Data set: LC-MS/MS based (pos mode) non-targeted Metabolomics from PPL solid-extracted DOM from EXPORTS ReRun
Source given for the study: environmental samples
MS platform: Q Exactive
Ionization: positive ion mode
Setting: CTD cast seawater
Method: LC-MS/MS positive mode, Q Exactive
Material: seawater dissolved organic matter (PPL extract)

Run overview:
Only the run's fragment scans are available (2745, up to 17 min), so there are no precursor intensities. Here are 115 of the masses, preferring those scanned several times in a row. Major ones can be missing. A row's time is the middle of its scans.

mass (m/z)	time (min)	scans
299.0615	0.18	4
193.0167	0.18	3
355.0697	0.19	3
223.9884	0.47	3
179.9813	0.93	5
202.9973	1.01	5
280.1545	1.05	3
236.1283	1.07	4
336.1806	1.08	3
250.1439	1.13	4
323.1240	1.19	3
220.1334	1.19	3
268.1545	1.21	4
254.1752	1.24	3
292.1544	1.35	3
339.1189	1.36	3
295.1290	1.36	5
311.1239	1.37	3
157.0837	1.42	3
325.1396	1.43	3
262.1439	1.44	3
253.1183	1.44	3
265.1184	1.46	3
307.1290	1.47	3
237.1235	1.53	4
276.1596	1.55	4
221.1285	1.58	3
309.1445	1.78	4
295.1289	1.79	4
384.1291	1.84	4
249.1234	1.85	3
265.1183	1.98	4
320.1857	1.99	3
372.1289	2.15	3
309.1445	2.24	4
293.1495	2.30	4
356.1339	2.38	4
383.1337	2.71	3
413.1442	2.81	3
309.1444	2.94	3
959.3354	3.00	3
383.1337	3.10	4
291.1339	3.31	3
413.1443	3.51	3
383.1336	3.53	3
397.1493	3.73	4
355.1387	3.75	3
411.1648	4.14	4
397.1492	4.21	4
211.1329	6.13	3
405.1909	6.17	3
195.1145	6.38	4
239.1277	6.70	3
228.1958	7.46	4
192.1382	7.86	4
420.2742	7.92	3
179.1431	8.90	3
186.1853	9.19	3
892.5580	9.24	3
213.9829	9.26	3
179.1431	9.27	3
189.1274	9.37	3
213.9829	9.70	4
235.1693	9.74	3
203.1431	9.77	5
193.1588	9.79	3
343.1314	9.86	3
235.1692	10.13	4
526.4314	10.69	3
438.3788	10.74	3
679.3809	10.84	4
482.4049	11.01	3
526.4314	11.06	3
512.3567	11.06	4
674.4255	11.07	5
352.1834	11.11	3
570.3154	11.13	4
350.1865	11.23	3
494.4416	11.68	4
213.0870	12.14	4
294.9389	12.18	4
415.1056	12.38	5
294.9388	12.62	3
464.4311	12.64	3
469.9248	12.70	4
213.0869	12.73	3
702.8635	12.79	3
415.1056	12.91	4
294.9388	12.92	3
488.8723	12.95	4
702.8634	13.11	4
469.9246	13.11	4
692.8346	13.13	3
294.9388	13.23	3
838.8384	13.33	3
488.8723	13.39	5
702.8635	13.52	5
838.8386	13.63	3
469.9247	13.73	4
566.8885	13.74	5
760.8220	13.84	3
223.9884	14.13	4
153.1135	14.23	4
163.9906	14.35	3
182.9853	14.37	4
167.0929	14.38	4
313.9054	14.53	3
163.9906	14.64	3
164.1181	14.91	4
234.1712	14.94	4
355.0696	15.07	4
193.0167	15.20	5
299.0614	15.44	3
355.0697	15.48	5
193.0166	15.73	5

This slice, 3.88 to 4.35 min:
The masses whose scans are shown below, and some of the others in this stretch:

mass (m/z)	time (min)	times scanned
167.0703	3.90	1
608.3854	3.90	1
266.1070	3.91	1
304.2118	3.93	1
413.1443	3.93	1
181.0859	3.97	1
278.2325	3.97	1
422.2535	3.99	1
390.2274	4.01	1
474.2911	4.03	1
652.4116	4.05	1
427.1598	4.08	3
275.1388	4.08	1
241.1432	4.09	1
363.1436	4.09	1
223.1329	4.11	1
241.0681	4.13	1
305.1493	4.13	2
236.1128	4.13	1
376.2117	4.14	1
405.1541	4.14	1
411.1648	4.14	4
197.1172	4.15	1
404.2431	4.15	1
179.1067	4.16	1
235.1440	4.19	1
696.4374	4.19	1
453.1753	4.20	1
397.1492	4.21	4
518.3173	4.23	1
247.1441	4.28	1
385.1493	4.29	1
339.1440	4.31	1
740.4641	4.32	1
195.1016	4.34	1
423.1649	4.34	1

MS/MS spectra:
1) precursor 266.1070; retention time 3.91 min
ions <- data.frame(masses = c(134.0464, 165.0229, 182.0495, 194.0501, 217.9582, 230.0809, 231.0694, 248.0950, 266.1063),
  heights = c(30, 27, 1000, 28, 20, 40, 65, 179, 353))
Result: Likely CSc1nc(NCC=C(C)CO)c2[nH]cnc2n1 (C11H15N5OS, [M+H]+). (p = 0.80).
Assigned peaks:
  182.0495: C6H8N5S+ (*Nc1nc(SC)nc2nc[nH]c12)
  266.1063: C11H16N5OS+ precursor
Candidates for C11H15N5OS [M+H]+, with the chance of each:
  CSc1nc(NCC=C(C)CO)c2[nH]cnc2n1 (0.80)
  other (0.20)

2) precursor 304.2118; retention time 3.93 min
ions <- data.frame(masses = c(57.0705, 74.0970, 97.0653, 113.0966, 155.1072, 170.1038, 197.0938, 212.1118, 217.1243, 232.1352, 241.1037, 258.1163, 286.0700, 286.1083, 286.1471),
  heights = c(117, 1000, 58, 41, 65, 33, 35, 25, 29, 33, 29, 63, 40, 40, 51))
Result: Candidate ion formulas, none certain: C15H30NO5+ 0.80. The first would be C15H29NO5 as [M+H]+. Assuming C15H30NO5+: peaks explained: 155.1072 C9H15O2+, 113.0966 C7H13O+, 97.0653 C6H9O+, 74.0970 C4H12N+, 57.0705 C4H9+. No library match.

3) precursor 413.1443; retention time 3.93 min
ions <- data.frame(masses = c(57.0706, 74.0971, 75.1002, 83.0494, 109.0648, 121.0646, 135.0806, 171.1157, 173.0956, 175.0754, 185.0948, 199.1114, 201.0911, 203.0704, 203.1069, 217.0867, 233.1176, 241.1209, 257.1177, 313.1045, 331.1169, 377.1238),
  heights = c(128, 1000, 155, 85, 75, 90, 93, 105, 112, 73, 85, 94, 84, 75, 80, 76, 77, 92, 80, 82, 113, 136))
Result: The ion is C19H25O10+. A better scan would help confirm this. Some main peaks are unassigned, so the spectrum may be mixed.

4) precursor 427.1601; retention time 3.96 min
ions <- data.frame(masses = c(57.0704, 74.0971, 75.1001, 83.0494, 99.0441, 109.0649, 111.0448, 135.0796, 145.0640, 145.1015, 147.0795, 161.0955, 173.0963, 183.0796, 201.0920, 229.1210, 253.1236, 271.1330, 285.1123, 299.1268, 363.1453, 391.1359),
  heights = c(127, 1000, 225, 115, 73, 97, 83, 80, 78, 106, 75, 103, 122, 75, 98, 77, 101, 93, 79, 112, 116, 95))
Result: The ion is C20H27O10+. This ion alone may not settle the call. Some main peaks are unassigned, so the spectrum may be mixed.

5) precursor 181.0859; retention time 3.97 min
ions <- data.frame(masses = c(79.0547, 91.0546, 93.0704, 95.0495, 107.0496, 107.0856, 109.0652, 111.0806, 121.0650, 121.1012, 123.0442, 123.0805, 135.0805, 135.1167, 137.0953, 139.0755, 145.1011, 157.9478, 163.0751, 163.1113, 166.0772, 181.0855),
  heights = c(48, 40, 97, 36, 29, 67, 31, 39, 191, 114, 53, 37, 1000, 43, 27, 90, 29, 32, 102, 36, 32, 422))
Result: The ion is C10H13O3+. (p = 1.00).
Assigned peaks:
  79.0547: C6H7+ loss of C4H6O3
  91.0546: C7H7+ loss of C3H6O3
  93.0704: C7H9+ loss of C3H4O3
  107.0856: C8H11+ loss of C2H2O3
  121.0650: C8H9O+ loss of C2H4O2
  123.0442: C7H7O2+ loss of C3H6O
  135.0805: C9H11O+ loss of CH2O2
  139.0755: C8H11O2+ loss of C2H2O
  163.0751: C10H11O2+ loss of H2O
  181.0855: C10H13O3+ precursor

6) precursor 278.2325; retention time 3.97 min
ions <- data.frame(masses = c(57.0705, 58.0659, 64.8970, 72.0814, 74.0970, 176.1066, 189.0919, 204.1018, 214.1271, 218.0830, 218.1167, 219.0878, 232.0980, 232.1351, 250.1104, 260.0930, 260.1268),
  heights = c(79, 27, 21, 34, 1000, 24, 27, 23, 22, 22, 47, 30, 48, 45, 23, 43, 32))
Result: Best ion formula, uncertain: C14H32NO4+. (p = 0.80).
Assigned peaks:
  57.0705: C4H9+
  74.0970: C4H12N+

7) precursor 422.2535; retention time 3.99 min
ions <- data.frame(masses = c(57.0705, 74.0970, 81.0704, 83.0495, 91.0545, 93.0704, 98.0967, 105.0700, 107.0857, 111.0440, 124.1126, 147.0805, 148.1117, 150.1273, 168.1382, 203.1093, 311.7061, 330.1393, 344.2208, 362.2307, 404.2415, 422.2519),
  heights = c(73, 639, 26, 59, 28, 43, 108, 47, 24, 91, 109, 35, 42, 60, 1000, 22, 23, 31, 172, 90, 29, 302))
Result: The ion is C23H36NO6+. (p = 0.97).
Assigned peaks:
  57.0705: C4H9+
  74.0970: C4H12N+
  83.0495: C5H7O+
  93.0704: C7H9+
  98.0967: C6H12N+
  105.0700: C8H9+
  111.0440: C6H7O2+
  124.1126: C8H14N+
  148.1117: C10H14N+
  150.1273: C10H16N+
  168.1382: C10H18NO+
  422.2519: C23H36NO6+ precursor

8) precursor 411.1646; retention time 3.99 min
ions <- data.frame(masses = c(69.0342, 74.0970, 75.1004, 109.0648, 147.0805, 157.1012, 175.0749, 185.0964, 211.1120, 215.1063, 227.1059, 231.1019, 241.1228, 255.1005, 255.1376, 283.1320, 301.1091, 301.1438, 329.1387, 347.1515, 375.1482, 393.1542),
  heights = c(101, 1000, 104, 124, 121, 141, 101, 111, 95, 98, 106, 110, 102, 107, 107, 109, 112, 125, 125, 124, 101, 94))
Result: Ion C20H27O9+, likely [M+H]+ of C20H26O9; structure open.

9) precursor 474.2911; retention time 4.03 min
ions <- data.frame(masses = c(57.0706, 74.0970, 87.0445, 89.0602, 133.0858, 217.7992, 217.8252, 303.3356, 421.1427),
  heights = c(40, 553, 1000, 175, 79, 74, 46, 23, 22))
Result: The ion is C20H44NO11+. (p = 1.00).
Assigned peaks:
  87.0445: C4H7O2+
  89.0602: C4H9O2+
  133.0858: C6H13O3+

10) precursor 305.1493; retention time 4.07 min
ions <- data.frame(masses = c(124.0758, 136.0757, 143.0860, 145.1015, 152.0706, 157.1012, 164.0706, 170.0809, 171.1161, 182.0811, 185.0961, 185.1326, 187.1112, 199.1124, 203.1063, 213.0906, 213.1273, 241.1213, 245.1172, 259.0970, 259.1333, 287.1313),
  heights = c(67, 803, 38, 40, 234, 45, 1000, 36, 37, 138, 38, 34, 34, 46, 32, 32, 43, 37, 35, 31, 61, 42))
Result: The ion is C16H21N2O4+. (p = 1.00). Likely class: Pyridines and derivatives.
Assigned peaks:
  124.0758: C7H10NO+ loss of C9H11NO3
  136.0757: C8H10NO+ loss of C8H11NO3
  152.0706: C8H10NO2+ loss of C8H11NO2
  157.1012: C12H13+ loss of C4H8N2O4
  164.0706: C9H10NO2+ loss of C7H11NO2
  182.0811: C9H12NO3+ loss of C7H9NO
  199.1124: C14H15O+ loss of C2H6N2O3
  213.1273: C15H17O+ loss of CH4N2O3

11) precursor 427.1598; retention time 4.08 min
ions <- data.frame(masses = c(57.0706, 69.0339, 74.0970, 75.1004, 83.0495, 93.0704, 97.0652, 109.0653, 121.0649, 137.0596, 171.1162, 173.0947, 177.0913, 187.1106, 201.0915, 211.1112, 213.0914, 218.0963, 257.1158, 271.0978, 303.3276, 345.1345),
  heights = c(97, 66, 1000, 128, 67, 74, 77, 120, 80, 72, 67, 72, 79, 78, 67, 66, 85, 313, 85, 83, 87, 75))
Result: Best ion formula, uncertain: C20H27O10+. This ion alone may not settle the call. Some main peaks are unassigned, so the spectrum may be mixed.

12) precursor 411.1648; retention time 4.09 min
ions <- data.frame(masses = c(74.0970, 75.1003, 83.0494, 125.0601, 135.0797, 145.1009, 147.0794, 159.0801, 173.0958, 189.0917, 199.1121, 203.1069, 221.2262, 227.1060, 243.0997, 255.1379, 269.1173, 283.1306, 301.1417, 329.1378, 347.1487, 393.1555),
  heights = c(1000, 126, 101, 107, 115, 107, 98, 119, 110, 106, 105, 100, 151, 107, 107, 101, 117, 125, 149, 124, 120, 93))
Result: The ion is C20H27O9+. A better scan would help confirm this.

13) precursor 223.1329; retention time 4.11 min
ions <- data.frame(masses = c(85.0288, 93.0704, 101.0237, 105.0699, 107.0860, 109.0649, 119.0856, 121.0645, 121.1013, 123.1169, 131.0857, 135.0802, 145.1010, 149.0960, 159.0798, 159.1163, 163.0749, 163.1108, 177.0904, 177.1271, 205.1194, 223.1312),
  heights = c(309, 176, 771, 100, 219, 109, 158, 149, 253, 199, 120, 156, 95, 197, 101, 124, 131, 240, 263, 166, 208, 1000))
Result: Losses from the precursor: CH2O2 to 177.1271, C2H6O to 177.0904, CH2O2 + H2O to 159.1163. Small ions: 131.0857 C10H11+, 123.1169 C9H15+, 121.1013 C9H13+, 119.0856 C9H11+, 109.0649 C7H9O+, 107.0860 C8H11+, 105.0699 C8H9+, 101.0237 C4H5O3+, 93.0704 C7H9+, 85.0288 C4H5O2+. Formula: undetermined. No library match.

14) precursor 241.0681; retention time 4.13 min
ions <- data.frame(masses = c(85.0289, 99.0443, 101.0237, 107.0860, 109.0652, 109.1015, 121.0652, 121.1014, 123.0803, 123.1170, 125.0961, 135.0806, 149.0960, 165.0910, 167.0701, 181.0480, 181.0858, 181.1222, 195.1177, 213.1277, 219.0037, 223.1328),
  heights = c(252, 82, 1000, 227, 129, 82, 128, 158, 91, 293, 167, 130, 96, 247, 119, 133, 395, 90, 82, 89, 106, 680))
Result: Tentatively triacetin, CC(=O)OCC(COC(C)=O)OC(C)=O or a related isomer (C9H14O6, [M+Na]+). (p = 0.64).
Assigned peaks:
  85.0289: C4H5O2+ loss of C5H9NaO4
  99.0443: C5H7O2+ loss of C4H7NaO4
  101.0237: C4H5O3+ loss of C5H9NaO3
  109.0652: C7H9O+ loss of C2H5NaO5
  121.0652: C8H9O+
  123.0803: C8H11O+ loss of CH3NaO5
  167.0701: C9H11O3+
  181.0480: C7H10NaO4+ loss of C2H4O2
Candidates for C9H14O6 [M+Na]+, with the chance of each:
  triacetin, CC(=O)OCC(COC(C)=O)OC(C)=O (0.29)
  other (0.71)

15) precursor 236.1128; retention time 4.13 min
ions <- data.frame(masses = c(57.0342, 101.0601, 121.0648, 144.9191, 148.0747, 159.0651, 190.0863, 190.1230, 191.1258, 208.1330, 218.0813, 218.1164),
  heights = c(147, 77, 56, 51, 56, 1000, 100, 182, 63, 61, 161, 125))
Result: Comes out with scan 14, and the two masses fit one molecule, C9H14O6, as [M+Na]+ there and [M+NH4]+ here. Likely triacetin, CC(=O)OCC(COC(C)=O)OC(C)=O (C9H14O6, [M+NH4]+). (p = 0.74).
Assigned peaks:
  57.0342: C3H5O+ loss of C6H13NO5
  101.0601: C5H9O2+ loss of C4H9NO4
  121.0648: C8H9O+
  159.0651: C7H11O4+ loss of C2H7NO2
Candidates for C9H14O6 [M+NH4]+, with the chance of each:
  triacetin, CC(=O)OCC(COC(C)=O)OC(C)=O (0.74)
  1,1-diacetyloxypropan-2-yl acetate, CC(=O)OC(C)C(OC(C)=O)OC(C)=O (0.06)
  other (0.20)

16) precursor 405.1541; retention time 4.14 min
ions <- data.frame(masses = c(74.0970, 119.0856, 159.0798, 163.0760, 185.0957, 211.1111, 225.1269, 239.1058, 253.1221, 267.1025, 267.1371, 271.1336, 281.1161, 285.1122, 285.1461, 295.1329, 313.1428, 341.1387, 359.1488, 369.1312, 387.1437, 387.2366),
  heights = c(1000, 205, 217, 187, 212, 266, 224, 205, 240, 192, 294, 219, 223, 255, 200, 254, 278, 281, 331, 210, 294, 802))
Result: Best ion formula, uncertain: C21H25O8+.

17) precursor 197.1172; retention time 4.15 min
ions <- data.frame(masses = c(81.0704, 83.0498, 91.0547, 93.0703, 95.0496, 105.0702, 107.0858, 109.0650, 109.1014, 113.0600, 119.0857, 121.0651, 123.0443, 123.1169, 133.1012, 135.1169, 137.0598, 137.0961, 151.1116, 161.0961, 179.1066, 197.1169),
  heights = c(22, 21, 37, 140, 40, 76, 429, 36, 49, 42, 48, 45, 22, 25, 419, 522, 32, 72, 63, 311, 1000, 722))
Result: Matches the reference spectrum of Loliolide. Formula C11H16O3, ion [M+H]+, structure CC1(C)CC(O)CC2(C)OC(=O)C=C12. Class: Organoheterocyclic compounds / Benzofurans.
Assigned peaks:
  81.0704: C6H9+ loss of C5H8O3
  83.0498: C5H7O+ loss of C6H10O2
  91.0547: C7H7+ loss of C4H10O3
  93.0703: C7H9+ loss of C4H8O3
  95.0496: C6H7O+ loss of C5H10O2
  105.0702: C8H9+ loss of C3H8O3
  107.0858: C8H11+ loss of C3H6O3
  109.0650: C7H9O+ loss of C4H8O2
  109.1014: C8H13+ loss of C3H4O3
  113.0600: C6H9O2+ loss of C5H8O
  119.0857: C9H11+ loss of C2H6O3
  121.0651: C8H9O+ loss of C3H8O2
  123.0443: C7H7O2+ loss of C4H10O
  123.1169: C9H15+ loss of C2H2O3
  133.1012: C10H13+ loss of CH2O2 + H2O
  135.1169: C10H15+ loss of CH2O3
  137.0598: C8H9O2+ loss of C3H8O
  137.0961: C9H13O+ loss of C2H4O2
  151.1116: C10H15O+ loss of CH2O2
  161.0961: C11H13O+ loss of 2 H2O
  179.1066: C11H15O2+ loss of H2O
  197.1169: C11H17O3+ precursor

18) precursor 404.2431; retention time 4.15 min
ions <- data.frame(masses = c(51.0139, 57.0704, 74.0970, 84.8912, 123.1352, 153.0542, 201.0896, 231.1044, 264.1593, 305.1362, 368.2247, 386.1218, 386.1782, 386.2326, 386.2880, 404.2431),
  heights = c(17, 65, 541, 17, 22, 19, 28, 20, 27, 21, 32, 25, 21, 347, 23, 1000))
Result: Best ion formula, uncertain: C23H34NO5+. This ion alone may not settle the call. (p = 0.62).
Assigned peaks:
  57.0704: C4H9+
  74.0970: C4H12N+
  264.1593: C15H22NO3+ loss of C8H12O2
  386.2326: C23H32NO4+ loss of H2O
  404.2431: C23H34NO5+ precursor

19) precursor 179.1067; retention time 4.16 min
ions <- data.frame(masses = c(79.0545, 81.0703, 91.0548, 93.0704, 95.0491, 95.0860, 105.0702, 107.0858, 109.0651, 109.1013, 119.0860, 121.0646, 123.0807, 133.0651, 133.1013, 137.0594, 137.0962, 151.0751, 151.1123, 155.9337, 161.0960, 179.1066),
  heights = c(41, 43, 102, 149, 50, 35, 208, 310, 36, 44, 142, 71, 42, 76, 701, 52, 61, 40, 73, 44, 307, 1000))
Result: Appears at about the same time as scan 17, and together they fit one molecule, C11H16O3, as [M+H]+ there and [M+H-H2O]+ here. The ion is then C11H15O2+.
Assigned peaks:
  79.0545: C6H7+ loss of C5H8O2
  81.0703: C6H9+ loss of C5H6O2
  91.0548: C7H7+ loss of C4H8O2
  93.0704: C7H9+ loss of C4H6O2
  95.0491: C6H7O+ loss of C5H8O
  95.0860: C7H11+ loss of C4H4O2
  105.0702: C8H9+ loss of C3H6O2
  107.0858: C8H11+ loss of C3H4O2
  109.0651: C7H9O+ loss of C4H6O
  109.1013: C8H13+ loss of C3H2O2
  119.0860: C9H11+ loss of C2H4O2
  121.0646: C8H9O+ loss of C3H6O
  123.0807: C8H11O+ loss of C3H4O
  133.0651: C9H9O+ loss of C2H6O
  133.1013: C10H13+ loss of CH2O2
  137.0594: C8H9O2+ loss of C3H6
  137.0962: C9H13O+ loss of C2H2O
  151.0751: C9H11O2+ loss of C2H4
  151.1123: C10H15O+ loss of CO
  161.0960: C11H13O+ loss of H2O
  179.1066: C11H15O2+ precursor
Candidates, with the chance of each:
  Loliolide, CC1(C)CC(O)CC2(C)OC(=O)C=C12 as [M+H-H2O]+ (0.19)
  4a,7-dimethyl-6,8a-dihydro-5H-chromen-2-one, CC1=CC2OC(=O)C=CC2(C)CC1 as [M+H]+ (0.04)
  other (0.77)

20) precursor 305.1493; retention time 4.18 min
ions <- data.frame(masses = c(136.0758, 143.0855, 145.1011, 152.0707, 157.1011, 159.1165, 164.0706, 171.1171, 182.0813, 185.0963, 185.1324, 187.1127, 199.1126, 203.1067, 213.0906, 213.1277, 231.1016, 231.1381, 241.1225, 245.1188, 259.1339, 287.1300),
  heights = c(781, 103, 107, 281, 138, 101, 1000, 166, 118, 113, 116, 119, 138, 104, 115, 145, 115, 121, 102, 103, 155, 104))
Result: The ion is C16H21N2O4+. A better scan would help confirm this. (p = 0.94).
Assigned peaks:
  136.0758: C8H10NO+ loss of C8H11NO3
  143.0855: C11H11+ loss of C5H10N2O4
  145.1011: C11H13+ loss of C5H8N2O4
  152.0707: C8H10NO2+ loss of C8H11NO2
  157.1011: C12H13+ loss of C4H8N2O4
  159.1165: C12H15+ loss of C4H6N2O4
  164.0706: C9H10NO2+ loss of C7H11NO2
  171.1171: C13H15+ loss of C3H6N2O4
  182.0813: C9H12NO3+ loss of C7H9NO
  185.0963: C13H13O+ loss of C3H8N2O3
  185.1324: C14H17+ loss of C2H4N2O4
  187.1127: C13H15O+ loss of C3H6N2O3
  199.1126: C14H15O+ loss of C2H6N2O3
  203.1067: C13H15O2+ loss of C3H6N2O2
  213.0906: C14H13O2+ loss of C2H8N2O2
  213.1277: C15H17O+ loss of CH4N2O3
  231.1016: C14H15O3+ loss of C2H6N2O
  231.1381: C15H19O2+ loss of CH2N2O2
  245.1188: C15H17O3+ loss of CH4N2O

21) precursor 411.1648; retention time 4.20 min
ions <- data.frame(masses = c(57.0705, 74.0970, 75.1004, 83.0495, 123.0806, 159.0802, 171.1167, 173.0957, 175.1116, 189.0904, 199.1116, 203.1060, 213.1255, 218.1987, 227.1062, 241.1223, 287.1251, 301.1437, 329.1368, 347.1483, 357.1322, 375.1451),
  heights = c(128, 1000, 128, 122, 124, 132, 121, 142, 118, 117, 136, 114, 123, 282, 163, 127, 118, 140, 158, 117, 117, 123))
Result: Ion C20H27O9+, likely [M+H]+ of C20H26O9; structure open.

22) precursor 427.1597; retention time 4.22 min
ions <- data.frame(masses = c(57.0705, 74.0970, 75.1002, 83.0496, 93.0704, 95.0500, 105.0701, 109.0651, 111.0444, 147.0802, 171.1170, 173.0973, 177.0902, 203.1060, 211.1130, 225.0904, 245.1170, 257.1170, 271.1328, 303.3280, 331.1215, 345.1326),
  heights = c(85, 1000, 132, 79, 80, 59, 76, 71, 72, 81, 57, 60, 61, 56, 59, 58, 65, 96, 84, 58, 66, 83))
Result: Best ion formula, uncertain: C20H27O10+. This ion alone may not settle the call. Some main peaks are unassigned, so the spectrum may be mixed.

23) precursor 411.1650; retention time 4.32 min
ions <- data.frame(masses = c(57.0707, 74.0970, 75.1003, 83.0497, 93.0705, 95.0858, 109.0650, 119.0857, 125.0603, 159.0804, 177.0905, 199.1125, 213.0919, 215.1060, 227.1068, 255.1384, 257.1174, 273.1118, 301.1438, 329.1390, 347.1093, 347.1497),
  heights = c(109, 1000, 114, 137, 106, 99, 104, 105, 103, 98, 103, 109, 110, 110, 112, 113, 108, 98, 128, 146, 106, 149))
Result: Ion C20H27O9+, likely [M+H]+ of C20H26O9; structure open. (p = 0.93).
Assigned peaks:
  57.0707: C4H9+
  83.0497: C5H7O+
  93.0705: C7H9+
  95.0858: C7H11+
  109.0650: C7H9O+
  119.0857: C9H11+
  125.0603: C7H9O2+
  159.0804: C11H11O+
  177.0905: C11H13O2+
  199.1125: C14H15O+
  213.0919: C14H13O2+ loss of C6H14O7
  227.1068: C15H15O2+ loss of C5H12O7
  255.1384: C17H19O2+ loss of C3H8O7
  257.1174: C16H17O3+ loss of C4H10O6
  301.1438: C18H21O4+ loss of C2H6O5
  329.1390: C19H21O5+
  347.1497: C19H23O6+ loss of CH2O2 + H2O

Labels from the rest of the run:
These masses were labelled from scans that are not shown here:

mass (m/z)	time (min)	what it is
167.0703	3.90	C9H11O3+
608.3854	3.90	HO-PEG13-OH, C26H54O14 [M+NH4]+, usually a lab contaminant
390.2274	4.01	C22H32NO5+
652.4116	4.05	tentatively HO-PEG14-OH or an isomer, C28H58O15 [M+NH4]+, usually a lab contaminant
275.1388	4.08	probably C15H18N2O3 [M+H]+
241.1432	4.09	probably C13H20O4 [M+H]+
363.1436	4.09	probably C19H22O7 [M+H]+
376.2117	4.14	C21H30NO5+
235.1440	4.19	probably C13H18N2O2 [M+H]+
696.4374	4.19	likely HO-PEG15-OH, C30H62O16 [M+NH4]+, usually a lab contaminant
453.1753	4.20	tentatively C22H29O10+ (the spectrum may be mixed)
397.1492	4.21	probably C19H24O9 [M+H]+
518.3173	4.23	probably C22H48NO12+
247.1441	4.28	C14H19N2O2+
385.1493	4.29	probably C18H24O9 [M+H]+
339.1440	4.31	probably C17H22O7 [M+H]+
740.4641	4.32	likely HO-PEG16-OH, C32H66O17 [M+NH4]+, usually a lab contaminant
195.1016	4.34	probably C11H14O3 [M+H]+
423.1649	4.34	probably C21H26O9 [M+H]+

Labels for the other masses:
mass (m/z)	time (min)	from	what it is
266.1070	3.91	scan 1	likely CSc1nc(NCC=C(C)CO)c2[nH]cnc2n1, C11H15N5OS [M+H]+
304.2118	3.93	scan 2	unassigned
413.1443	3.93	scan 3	probably C19H25O10+ (the spectrum may be mixed)
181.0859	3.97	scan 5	C10H13O3+
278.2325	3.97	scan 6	tentatively C14H32NO4+
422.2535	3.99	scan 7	C23H36NO6+
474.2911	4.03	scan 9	C20H44NO11+
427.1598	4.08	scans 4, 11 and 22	probably C20H27O10+ (the spectrum may be mixed)
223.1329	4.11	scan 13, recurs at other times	unassigned (perhaps background, or a peak's tail)
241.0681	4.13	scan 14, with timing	probably [M+Na]+ of the molecule that gives 236.1128 (likely triacetin)
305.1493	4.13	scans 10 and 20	C16H21N2O4+
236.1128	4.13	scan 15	likely triacetin, C9H14O6 [M+NH4]+
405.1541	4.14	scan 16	tentatively C21H25O8+
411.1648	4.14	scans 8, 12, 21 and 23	probably C20H26O9 [M+H]+
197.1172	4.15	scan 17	putatively Loliolide, C11H16O3 [M+H]+
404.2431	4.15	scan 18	tentatively C23H34NO5+
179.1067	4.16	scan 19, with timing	probably [M+H-H2O]+ of the molecule that gives 197.1172 (putatively Loliolide)

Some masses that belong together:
- At 4.13 min, 2 masses probably come from one molecule, likely triacetin (C9H14O6): 236.1128 [M+NH4]+ and 241.0681 [M+Na]+.
- At 4.15 min, 2 masses probably come from one molecule, putatively Loliolide (C11H16O3): 197.1172 [M+H]+ and 179.1067 [M+H-H2O]+.